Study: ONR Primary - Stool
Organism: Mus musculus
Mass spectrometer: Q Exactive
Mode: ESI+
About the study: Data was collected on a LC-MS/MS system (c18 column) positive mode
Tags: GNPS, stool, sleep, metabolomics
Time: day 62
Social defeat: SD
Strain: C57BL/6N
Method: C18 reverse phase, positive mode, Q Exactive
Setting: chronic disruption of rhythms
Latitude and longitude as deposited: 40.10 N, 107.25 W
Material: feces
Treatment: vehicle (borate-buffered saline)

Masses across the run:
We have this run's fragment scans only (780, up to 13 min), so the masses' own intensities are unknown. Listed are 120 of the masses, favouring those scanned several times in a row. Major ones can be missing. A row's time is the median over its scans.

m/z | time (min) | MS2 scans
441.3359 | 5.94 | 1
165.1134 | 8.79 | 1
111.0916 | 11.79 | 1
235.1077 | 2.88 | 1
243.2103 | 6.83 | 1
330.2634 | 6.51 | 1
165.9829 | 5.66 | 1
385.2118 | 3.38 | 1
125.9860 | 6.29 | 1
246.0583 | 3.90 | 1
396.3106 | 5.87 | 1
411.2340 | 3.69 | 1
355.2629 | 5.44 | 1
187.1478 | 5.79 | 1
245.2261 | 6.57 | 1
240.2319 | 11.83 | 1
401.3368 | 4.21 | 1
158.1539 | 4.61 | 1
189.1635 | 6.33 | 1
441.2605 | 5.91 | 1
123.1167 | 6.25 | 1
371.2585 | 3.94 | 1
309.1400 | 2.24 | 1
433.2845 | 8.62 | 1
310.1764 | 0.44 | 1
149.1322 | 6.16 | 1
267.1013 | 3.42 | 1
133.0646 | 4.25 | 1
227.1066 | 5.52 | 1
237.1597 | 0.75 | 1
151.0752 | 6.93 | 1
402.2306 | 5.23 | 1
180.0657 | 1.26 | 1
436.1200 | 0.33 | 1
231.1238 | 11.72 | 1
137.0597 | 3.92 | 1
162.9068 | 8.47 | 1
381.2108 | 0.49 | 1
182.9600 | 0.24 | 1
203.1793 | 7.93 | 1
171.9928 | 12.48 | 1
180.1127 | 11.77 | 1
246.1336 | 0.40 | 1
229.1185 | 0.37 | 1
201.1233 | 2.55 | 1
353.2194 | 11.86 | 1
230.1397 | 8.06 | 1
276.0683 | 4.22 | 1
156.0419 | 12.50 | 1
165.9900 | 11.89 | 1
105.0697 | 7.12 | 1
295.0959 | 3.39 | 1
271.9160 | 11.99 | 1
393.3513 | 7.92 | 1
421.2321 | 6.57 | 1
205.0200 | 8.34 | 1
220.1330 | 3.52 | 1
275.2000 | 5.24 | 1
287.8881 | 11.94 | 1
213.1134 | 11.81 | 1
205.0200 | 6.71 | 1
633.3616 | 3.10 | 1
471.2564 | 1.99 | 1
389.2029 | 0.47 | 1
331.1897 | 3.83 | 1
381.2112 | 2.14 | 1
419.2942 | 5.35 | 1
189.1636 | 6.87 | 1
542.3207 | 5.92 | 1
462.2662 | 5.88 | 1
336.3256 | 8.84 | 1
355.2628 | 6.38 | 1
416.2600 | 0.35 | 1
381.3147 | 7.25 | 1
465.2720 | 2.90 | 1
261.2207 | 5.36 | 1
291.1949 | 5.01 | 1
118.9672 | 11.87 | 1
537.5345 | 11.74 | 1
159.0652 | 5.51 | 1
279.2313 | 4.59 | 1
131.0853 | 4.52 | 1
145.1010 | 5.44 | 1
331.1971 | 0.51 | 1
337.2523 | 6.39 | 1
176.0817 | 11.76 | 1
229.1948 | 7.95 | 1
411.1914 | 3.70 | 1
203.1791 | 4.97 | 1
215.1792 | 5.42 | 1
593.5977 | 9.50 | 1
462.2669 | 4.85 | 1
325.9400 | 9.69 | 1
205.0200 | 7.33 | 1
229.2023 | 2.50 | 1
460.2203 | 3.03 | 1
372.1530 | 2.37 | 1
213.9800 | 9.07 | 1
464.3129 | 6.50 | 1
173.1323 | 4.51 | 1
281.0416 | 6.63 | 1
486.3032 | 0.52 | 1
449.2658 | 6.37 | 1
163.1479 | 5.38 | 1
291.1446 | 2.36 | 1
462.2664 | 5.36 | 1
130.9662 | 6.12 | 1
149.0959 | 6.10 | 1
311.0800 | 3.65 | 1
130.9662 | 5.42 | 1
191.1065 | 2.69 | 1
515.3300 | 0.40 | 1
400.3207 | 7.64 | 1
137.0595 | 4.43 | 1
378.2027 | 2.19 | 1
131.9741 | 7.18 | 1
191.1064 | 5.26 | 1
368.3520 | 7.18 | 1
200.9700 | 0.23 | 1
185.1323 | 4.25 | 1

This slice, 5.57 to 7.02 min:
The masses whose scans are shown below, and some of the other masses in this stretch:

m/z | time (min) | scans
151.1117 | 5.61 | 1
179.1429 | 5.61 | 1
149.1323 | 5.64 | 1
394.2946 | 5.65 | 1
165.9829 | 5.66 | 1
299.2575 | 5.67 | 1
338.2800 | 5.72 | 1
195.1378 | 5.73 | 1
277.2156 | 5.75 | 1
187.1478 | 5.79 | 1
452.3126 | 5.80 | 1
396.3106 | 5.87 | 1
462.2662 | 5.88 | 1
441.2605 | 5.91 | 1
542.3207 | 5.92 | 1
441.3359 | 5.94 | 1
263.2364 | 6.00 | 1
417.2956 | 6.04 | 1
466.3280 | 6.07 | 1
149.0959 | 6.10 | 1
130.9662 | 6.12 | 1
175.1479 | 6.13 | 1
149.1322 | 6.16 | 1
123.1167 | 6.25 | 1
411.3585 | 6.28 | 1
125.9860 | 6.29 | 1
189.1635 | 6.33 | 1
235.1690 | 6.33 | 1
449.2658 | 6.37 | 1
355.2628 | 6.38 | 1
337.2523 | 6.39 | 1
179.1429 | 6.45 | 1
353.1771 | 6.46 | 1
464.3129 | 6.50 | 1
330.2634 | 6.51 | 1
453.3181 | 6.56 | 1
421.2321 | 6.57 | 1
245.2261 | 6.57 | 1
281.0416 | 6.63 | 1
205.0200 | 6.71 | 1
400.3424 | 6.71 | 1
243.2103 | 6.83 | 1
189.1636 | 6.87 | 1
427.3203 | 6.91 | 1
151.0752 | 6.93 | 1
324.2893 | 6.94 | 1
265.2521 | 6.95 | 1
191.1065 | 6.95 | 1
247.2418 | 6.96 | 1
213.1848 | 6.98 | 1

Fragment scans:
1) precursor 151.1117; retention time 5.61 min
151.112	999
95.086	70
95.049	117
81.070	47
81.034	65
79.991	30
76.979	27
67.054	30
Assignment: Composition C10H15O+; not identified further. Estimated probability 1.00.
Chance of each structure: (5-pentylfuran-2-yl)methanol, CCCCCc1ccc(CO)o1 as [M+H-H2O]+: 0.10; C#CC(=O)C=CCCCCC as [M+H]+ (in silico): 0.03; not listed: 0.87
Annotated peaks: 151.112: C10H15O+ (precursor); 95.086: C7H11+ loss of C3H4O; 95.049: C6H7O+ loss of C4H8; 81.070: C6H9+ loss of C4H6O; 81.034: C5H5O+ loss of C5H10; 67.054: C5H7+ loss of C5H8O

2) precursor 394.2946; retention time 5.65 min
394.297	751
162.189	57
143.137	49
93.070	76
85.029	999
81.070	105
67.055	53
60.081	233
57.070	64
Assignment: Composition C23H40NO4+; not identified further. Estimated probability 1.00. Likely class: Fatty Acyls.
Annotated peaks: 394.297: C23H40NO4+ (precursor); 93.070: C7H9+; 85.029: C4H5O2+; 81.070: C6H9+; 67.055: C5H7+; 60.081: C3H10N+; 57.070: C4H9+

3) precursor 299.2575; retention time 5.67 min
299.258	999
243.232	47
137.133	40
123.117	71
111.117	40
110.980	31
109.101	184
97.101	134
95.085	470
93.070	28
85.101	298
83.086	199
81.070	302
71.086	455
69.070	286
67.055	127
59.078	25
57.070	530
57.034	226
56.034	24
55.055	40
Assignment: Composition C18H35O3+; not identified further. Estimated probability 1.00. Likely class: Glycerolipids.
Annotated peaks: 299.258: C18H35O3+ (precursor); 243.232: C15H31O2+ loss of C3H4O; 137.133: C10H17+ loss of C8H18O3; 123.117: C9H15+ loss of C9H20O3; 111.117: C8H15+ loss of C10H20O3; 109.101: C8H13+ loss of C10H22O3; 97.101: C7H13+; 95.085: C7H11+; 93.070: C7H9+; 85.101: C6H13+; 83.086: C6H11+; 81.070: C6H9+; 71.086: C5H11+; 69.070: C5H9+; 67.055: C5H7+; 57.070: C4H9+; 57.034: C3H5O+; 55.055: C4H7+

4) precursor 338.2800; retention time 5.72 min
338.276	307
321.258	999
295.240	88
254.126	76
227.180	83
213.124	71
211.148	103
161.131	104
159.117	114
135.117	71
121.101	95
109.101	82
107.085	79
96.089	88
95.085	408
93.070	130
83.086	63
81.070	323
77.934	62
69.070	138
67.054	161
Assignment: Tentative composition C19H36N3O2+. Estimated probability 0.77.
Annotated peaks: 227.180: C17H23+; 159.117: C12H15+; 135.117: C10H15+; 121.101: C9H13+; 109.101: C8H13+; 107.085: C8H11+; 95.085: C7H11+; 93.070: C7H9+; 83.086: C6H11+; 81.070: C6H9+; 69.070: C5H9+; 67.054: C5H7+

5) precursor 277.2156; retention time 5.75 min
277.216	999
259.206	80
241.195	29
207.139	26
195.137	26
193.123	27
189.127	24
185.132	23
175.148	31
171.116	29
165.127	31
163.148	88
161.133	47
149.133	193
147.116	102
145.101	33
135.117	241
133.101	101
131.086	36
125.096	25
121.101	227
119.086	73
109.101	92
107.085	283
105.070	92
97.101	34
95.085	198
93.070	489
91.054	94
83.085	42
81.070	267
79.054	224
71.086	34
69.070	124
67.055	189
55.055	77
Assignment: FA 18:3;O, C18H30O3, [M+H-H2O]+ (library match). Compound class: fatty acid.
Annotated peaks: 277.216: C18H29O2+ (precursor); 259.206: C18H27O+ loss of H2O; 241.195: C18H25+ loss of 2 H2O; 175.148: C13H19+ loss of C5H10O2; 163.148: C12H19+ loss of C6H10O2; 161.133: C12H17+ loss of C6H12O2; 149.133: C11H17+ loss of C7H12O2; 147.116: C11H15+ loss of C7H14O2; 145.101: C11H13+ loss of C7H16O2; 135.117: C10H15+ loss of C8H14O2; 133.101: C10H13+ loss of C8H16O2; 131.086: C10H11+ loss of C8H18O2; 121.101: C9H13+ loss of C9H16O2; 119.086: C9H11+ loss of C9H18O2; 109.101: C8H13+ loss of C10H16O2; 107.085: C8H11+ loss of C10H18O2; 105.070: C8H9+ loss of C10H20O2; 97.101: C7H13+ loss of C11H16O2; 95.085: C7H11+ loss of C11H18O2; 93.070: C7H9+ loss of C11H20O2; 91.054: C7H7+ loss of C11H22O2; 83.085: C6H11+ loss of C12H18O2; 81.070: C6H9+ loss of C12H20O2; 79.054: C6H7+ loss of C12H22O2; 69.070: C5H9+; 67.055: C5H7+; 55.055: C4H7+

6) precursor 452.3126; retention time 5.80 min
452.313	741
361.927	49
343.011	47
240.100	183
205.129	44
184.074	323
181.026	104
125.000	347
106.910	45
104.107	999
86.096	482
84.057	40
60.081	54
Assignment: C22H47NO6P+; most likely C22H46NO6P as [M+H]+. No structure assigned. Estimated probability 0.97. Likely class: Glycerophospholipids.
Annotated peaks: 452.313: C22H47NO6P+ (precursor); 240.100: C8H19NO5P+; 184.074: C5H15NO4P+; 181.026: C5H10O5P+; 125.000: C2H6O4P+; 104.107: C5H14NO+; 86.096: C5H12N+; 60.081: C3H10N+

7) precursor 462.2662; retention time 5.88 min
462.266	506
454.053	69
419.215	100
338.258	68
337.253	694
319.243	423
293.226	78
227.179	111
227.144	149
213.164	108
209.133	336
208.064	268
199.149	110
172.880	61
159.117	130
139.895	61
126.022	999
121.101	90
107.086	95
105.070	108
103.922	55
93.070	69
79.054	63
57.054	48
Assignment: Tentative composition C26H40NO4S+. Estimated probability 0.64.
Annotated peaks: 462.266: C26H40NO4S+ (precursor); 337.253: C24H33O+ loss of C2H7NO3S; 319.243: C24H31+; 293.226: C22H29+ loss of C4H11NO4S; 227.179: C17H23+; 227.144: C16H19O+; 213.164: C16H21+; 209.133: C16H17+; 208.064: C7H14NO4S+; 199.149: C15H19+; 159.117: C12H15+; 126.022: C2H8NO3S+; 121.101: C9H13+; 107.086: C8H11+; 105.070: C8H9+; 93.070: C7H9+; 79.054: C6H7+

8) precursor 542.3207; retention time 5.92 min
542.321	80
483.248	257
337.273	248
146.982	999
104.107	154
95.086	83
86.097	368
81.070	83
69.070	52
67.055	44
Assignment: C26H50NNaO7P+; most likely C26H50NO7P as [M+Na]+. No structure assigned. Estimated probability 0.96. Likely class: Glycerophospholipids.
Annotated peaks: 542.321: C26H50NNaO7P+ (precursor); 483.248: C23H41NaO7P+ loss of C3H9N; 337.273: C21H37O3+; 146.982: C2H5NaO4P+; 104.107: C5H14NO+; 95.086: C7H11+; 86.097: C5H12N+; 81.070: C6H9+; 69.070: C5H9+; 67.055: C5H7+

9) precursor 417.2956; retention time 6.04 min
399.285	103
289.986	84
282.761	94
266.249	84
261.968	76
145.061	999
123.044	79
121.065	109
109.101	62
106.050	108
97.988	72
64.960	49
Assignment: C21H41N2O6+; most likely C21H40N2O6 as [M+H]+. No structure assigned. Estimated probability 0.89. Likely class: Carboxylic acids and derivatives. A better scan would help confirm this.
Chance of each structure for C21H40N2O6 [M+H]+: CCCCCCCCCCCCCC(O)CC(=O)NCC(=O)NC(CO)C(=O)O (in silico): 0.12; CC(C)CCCCCCCCCCC(O)CC(=O)NCC(=O)NC(CO)C(=O)O (in silico): 0.05; not listed: 0.83
Annotated peaks: 399.285: C21H39N2O5+ loss of H2O; 266.249: C17H32NO+ loss of C4H9NO5; 145.061: C5H9N2O3+; 123.044: C7H7O2+; 121.065: C8H9O+; 109.101: C8H13+; 106.050: C3H8NO3+; 97.988: C3NO3+

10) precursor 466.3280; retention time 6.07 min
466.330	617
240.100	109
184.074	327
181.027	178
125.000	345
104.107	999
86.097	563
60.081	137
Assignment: Lipid LPC O-15:1 (C23H48NO6P, [M+H]+); chains and positions are not fixed. Estimated probability 0.99.
Annotated peaks: 466.330: C23H49NO6P+ (precursor); 240.100: C8H19NO5P+; 184.074: C5H15NO4P+; 181.027: C5H10O5P+; 125.000: C2H6O4P+; 104.107: C5H14NO+; 86.097: C5H12N+; 60.081: C3H10N+

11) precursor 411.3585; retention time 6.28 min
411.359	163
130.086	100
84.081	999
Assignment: Tentatively the lipid FA 18:1 amide of lysine (C24H46N2O3, [M+H]+). Estimated probability 0.51.
Annotated peaks: 411.359: C24H47N2O3+ (precursor); 130.086: C6H12NO2+; 84.081: C5H10N+

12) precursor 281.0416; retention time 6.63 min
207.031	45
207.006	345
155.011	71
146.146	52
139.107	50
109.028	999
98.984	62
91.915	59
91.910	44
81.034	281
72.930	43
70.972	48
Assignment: Candidate ion formulas, none certain: C9H14O8P+ 0.68; C14H10NaO5+ 0.17. Top candidate: [M+H]+ of C9H13O8P. Under C9H14O8P+: assigned ions: 207.006 C6H8O6P+, 155.011 C3H8O5P+, 109.028 C6H5O2+, 98.984 H4O4P+, 81.034 C5H5O+.

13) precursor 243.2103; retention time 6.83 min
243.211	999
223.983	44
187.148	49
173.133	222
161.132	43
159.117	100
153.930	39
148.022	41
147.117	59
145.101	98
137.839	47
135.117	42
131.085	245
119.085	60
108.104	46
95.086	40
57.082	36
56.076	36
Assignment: Composition C18H27+; not identified further. Estimated probability 1.00.
Chance of each structure for C18H26 [M+H]+: octadeca-8,10-dien-6,12-diyne, CCCCCC#CC=CC=CC#CCCCCC: 0.10; not listed: 0.90
Annotated peaks: 243.211: C18H27+ (precursor); 187.148: C14H19+ loss of C4H8; 173.133: C13H17+ loss of C5H10; 161.132: C12H17+ loss of C6H10; 159.117: C12H15+ loss of C6H12; 147.117: C11H15+ loss of C7H12; 145.101: C11H13+ loss of C7H14; 135.117: C10H15+ loss of C8H12; 131.085: C10H11+ loss of C8H16; 119.085: C9H11+ loss of C9H16; 95.086: C7H11+ loss of C11H16

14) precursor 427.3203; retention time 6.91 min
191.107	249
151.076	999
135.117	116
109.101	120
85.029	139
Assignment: Composition C28H43O3+; not identified further. Estimated probability 1.00. Likely class: Prenol lipids.
Annotated peaks: 191.107: C12H15O2+; 151.076: C9H11O2+; 135.117: C10H15+; 109.101: C8H13+; 85.029: C4H5O2+

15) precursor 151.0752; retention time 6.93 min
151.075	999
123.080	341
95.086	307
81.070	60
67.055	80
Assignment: Composition C9H11O2+; not identified further. Possibly formed in the source. Estimated probability 1.00.
Annotated peaks: 151.075: C9H11O2+ (precursor); 123.080: C8H11O+ loss of CO; 95.086: C7H11+ loss of C2O2; 81.070: C6H9+ loss of C3H2O2; 67.055: C5H7+ loss of C4H4O2

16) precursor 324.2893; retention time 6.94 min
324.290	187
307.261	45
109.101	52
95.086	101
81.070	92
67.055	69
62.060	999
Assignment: Lipid NAE 18:2 (C20H37NO2, [M+H]+); chains and positions are not fixed. Estimated probability 0.99.
Annotated peaks: 324.290: C20H38NO2+ (precursor); 109.101: C8H13+; 95.086: C7H11+; 81.070: C6H9+; 67.055: C5H7+; 62.060: C2H8NO+

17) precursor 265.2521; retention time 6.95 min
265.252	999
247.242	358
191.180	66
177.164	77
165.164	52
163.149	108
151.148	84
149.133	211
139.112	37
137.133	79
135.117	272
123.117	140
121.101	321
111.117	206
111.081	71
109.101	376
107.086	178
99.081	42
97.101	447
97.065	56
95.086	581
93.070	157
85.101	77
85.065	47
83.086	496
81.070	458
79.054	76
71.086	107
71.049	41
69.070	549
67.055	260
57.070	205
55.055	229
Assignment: FA 18:1, C18H34O2, [M+H-H2O]+ (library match). Double-bond position and branching are not determined. Compound class: fatty acid.
Annotated peaks: 265.252: C18H33O+ (precursor); 247.242: C18H31+ loss of H2O; 191.180: C14H23+ loss of C4H10O; 177.164: C13H21+ loss of C5H12O; 165.164: C12H21+ loss of C6H12O; 163.149: C12H19+ loss of C6H14O; 151.148: C11H19+ loss of C7H14O; 149.133: C11H17+ loss of C7H16O; 139.112: C9H15O+ loss of C9H18; 137.133: C10H17+ loss of C8H16O; 135.117: C10H15+ loss of C8H18O; 123.117: C9H15+ loss of C9H18O; 121.101: C9H13+ loss of C9H20O; 111.117: C8H15+ loss of C10H18O; 111.081: C7H11O+ loss of C11H22; 109.101: C8H13+ loss of C10H20O; 107.086: C8H11+ loss of C10H22O; 99.081: C6H11O+ loss of C12H22; 97.101: C7H13+ loss of C11H20O; 97.065: C6H9O+ loss of C12H24; 95.086: C7H11+ loss of C11H22O; 93.070: C7H9+ loss of C11H24O; 85.101: C6H13+ loss of C12H20O; 85.065: C5H9O+ loss of C13H24; 83.086: C6H11+ loss of C12H22O; 81.070: C6H9+ loss of C12H24O; 79.054: C6H7+ loss of C12H26O; 71.086: C5H11+ loss of C13H22O; 71.049: C4H7O+ loss of C14H26; 69.070: C5H9+ loss of C13H24O; 67.055: C5H7+ loss of C13H26O; 57.070: C4H9+; 55.055: C4H7+

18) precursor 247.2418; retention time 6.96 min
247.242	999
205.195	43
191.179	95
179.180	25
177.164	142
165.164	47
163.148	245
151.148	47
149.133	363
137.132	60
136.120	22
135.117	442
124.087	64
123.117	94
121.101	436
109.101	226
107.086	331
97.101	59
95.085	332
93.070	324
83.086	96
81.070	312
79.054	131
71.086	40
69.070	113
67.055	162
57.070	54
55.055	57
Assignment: Appears at about the same time as scan 17, and the two masses fit one molecule, C18H34O2, as [M+H-H2O]+ there and [M+H-2H2O]+ here. So this ion is probably C18H31+.
Annotated peaks: 247.242: C18H31+ (precursor); 205.195: C15H25+ loss of C3H6; 191.179: C14H23+ loss of C4H8; 179.180: C13H23+ loss of C5H8; 177.164: C13H21+ loss of C5H10; 165.164: C12H21+ loss of C6H10; 163.148: C12H19+ loss of C6H12; 151.148: C11H19+ loss of C7H12; 149.133: C11H17+ loss of C7H14; 137.132: C10H17+ loss of C8H14; 135.117: C10H15+ loss of C8H16; 123.117: C9H15+ loss of C9H16; 121.101: C9H13+ loss of C9H18; 109.101: C8H13+ loss of C10H18; 107.086: C8H11+ loss of C10H20; 97.101: C7H13+ loss of C11H18; 95.085: C7H11+ loss of C11H20; 93.070: C7H9+ loss of C11H22; 83.086: C6H11+ loss of C12H20; 81.070: C6H9+ loss of C12H22; 79.054: C6H7+ loss of C12H24; 71.086: C5H11+ loss of C13H20; 69.070: C5H9+ loss of C13H22; 67.055: C5H7+ loss of C13H24; 57.070: C4H9+ loss of C14H22; 55.055: C4H7+ loss of C14H24

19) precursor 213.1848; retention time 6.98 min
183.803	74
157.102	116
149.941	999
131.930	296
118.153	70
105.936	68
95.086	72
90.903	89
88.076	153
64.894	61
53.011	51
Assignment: Likely inorganic or metal-containing ion. Estimated probability 0.80.

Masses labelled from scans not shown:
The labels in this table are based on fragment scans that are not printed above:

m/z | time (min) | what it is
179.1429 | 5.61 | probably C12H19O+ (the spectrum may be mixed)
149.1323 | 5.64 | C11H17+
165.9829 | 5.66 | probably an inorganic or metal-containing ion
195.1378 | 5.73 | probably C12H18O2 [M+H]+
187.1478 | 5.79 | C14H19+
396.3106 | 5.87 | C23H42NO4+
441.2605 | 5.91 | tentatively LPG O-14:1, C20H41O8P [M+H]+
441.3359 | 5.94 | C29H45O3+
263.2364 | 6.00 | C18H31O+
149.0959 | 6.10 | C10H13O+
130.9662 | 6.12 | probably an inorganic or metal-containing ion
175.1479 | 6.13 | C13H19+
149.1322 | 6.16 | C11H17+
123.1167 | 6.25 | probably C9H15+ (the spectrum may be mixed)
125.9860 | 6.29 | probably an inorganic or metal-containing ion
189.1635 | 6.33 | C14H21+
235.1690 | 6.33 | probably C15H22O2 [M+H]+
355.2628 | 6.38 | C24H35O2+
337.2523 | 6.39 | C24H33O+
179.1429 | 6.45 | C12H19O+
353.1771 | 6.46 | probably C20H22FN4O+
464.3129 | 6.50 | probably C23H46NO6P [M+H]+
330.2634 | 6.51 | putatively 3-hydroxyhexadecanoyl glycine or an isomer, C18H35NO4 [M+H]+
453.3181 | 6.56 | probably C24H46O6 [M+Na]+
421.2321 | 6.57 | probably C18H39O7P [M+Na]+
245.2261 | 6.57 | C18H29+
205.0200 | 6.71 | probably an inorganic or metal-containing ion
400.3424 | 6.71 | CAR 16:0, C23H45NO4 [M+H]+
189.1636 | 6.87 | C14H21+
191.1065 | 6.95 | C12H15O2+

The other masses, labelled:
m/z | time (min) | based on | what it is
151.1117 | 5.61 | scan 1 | C10H15O+
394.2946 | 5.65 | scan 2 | C23H40NO4+
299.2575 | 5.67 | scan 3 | C18H35O3+
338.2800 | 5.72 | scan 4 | tentatively C19H36N3O2+
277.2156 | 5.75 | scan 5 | putatively FA 18:3;O, C18H30O3 [M+H-H2O]+
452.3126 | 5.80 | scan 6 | probably C22H46NO6P [M+H]+
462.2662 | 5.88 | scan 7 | tentatively C26H40NO4S+
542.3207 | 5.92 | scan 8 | probably C26H50NO7P [M+Na]+
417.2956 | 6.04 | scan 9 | probably C21H40N2O6 [M+H]+
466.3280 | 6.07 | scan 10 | LPC O-15:1, C23H48NO6P [M+H]+
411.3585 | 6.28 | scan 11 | tentatively FA 18:1 amide of lysine, C24H46N2O3 [M+H]+
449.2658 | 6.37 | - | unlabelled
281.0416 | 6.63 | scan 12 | unlabelled
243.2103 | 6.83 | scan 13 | C18H27+
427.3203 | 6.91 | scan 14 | C28H43O3+
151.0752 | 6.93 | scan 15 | C9H11O2+
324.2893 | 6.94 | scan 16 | NAE 18:2, C20H37NO2 [M+H]+
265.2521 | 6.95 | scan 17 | putatively FA 18:1, C18H34O2 [M+H-H2O]+
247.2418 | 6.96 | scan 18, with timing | probably [M+H-2H2O]+ of the molecule that gives 265.2521 (putatively FA 18:1)
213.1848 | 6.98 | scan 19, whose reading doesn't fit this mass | unlabelled

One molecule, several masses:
- At 6.95 min, 2 masses probably come from one molecule, putatively FA 18:1 (C18H34O2): 265.2521 [M+H-H2O]+ and 247.2418 [M+H-2H2O]+.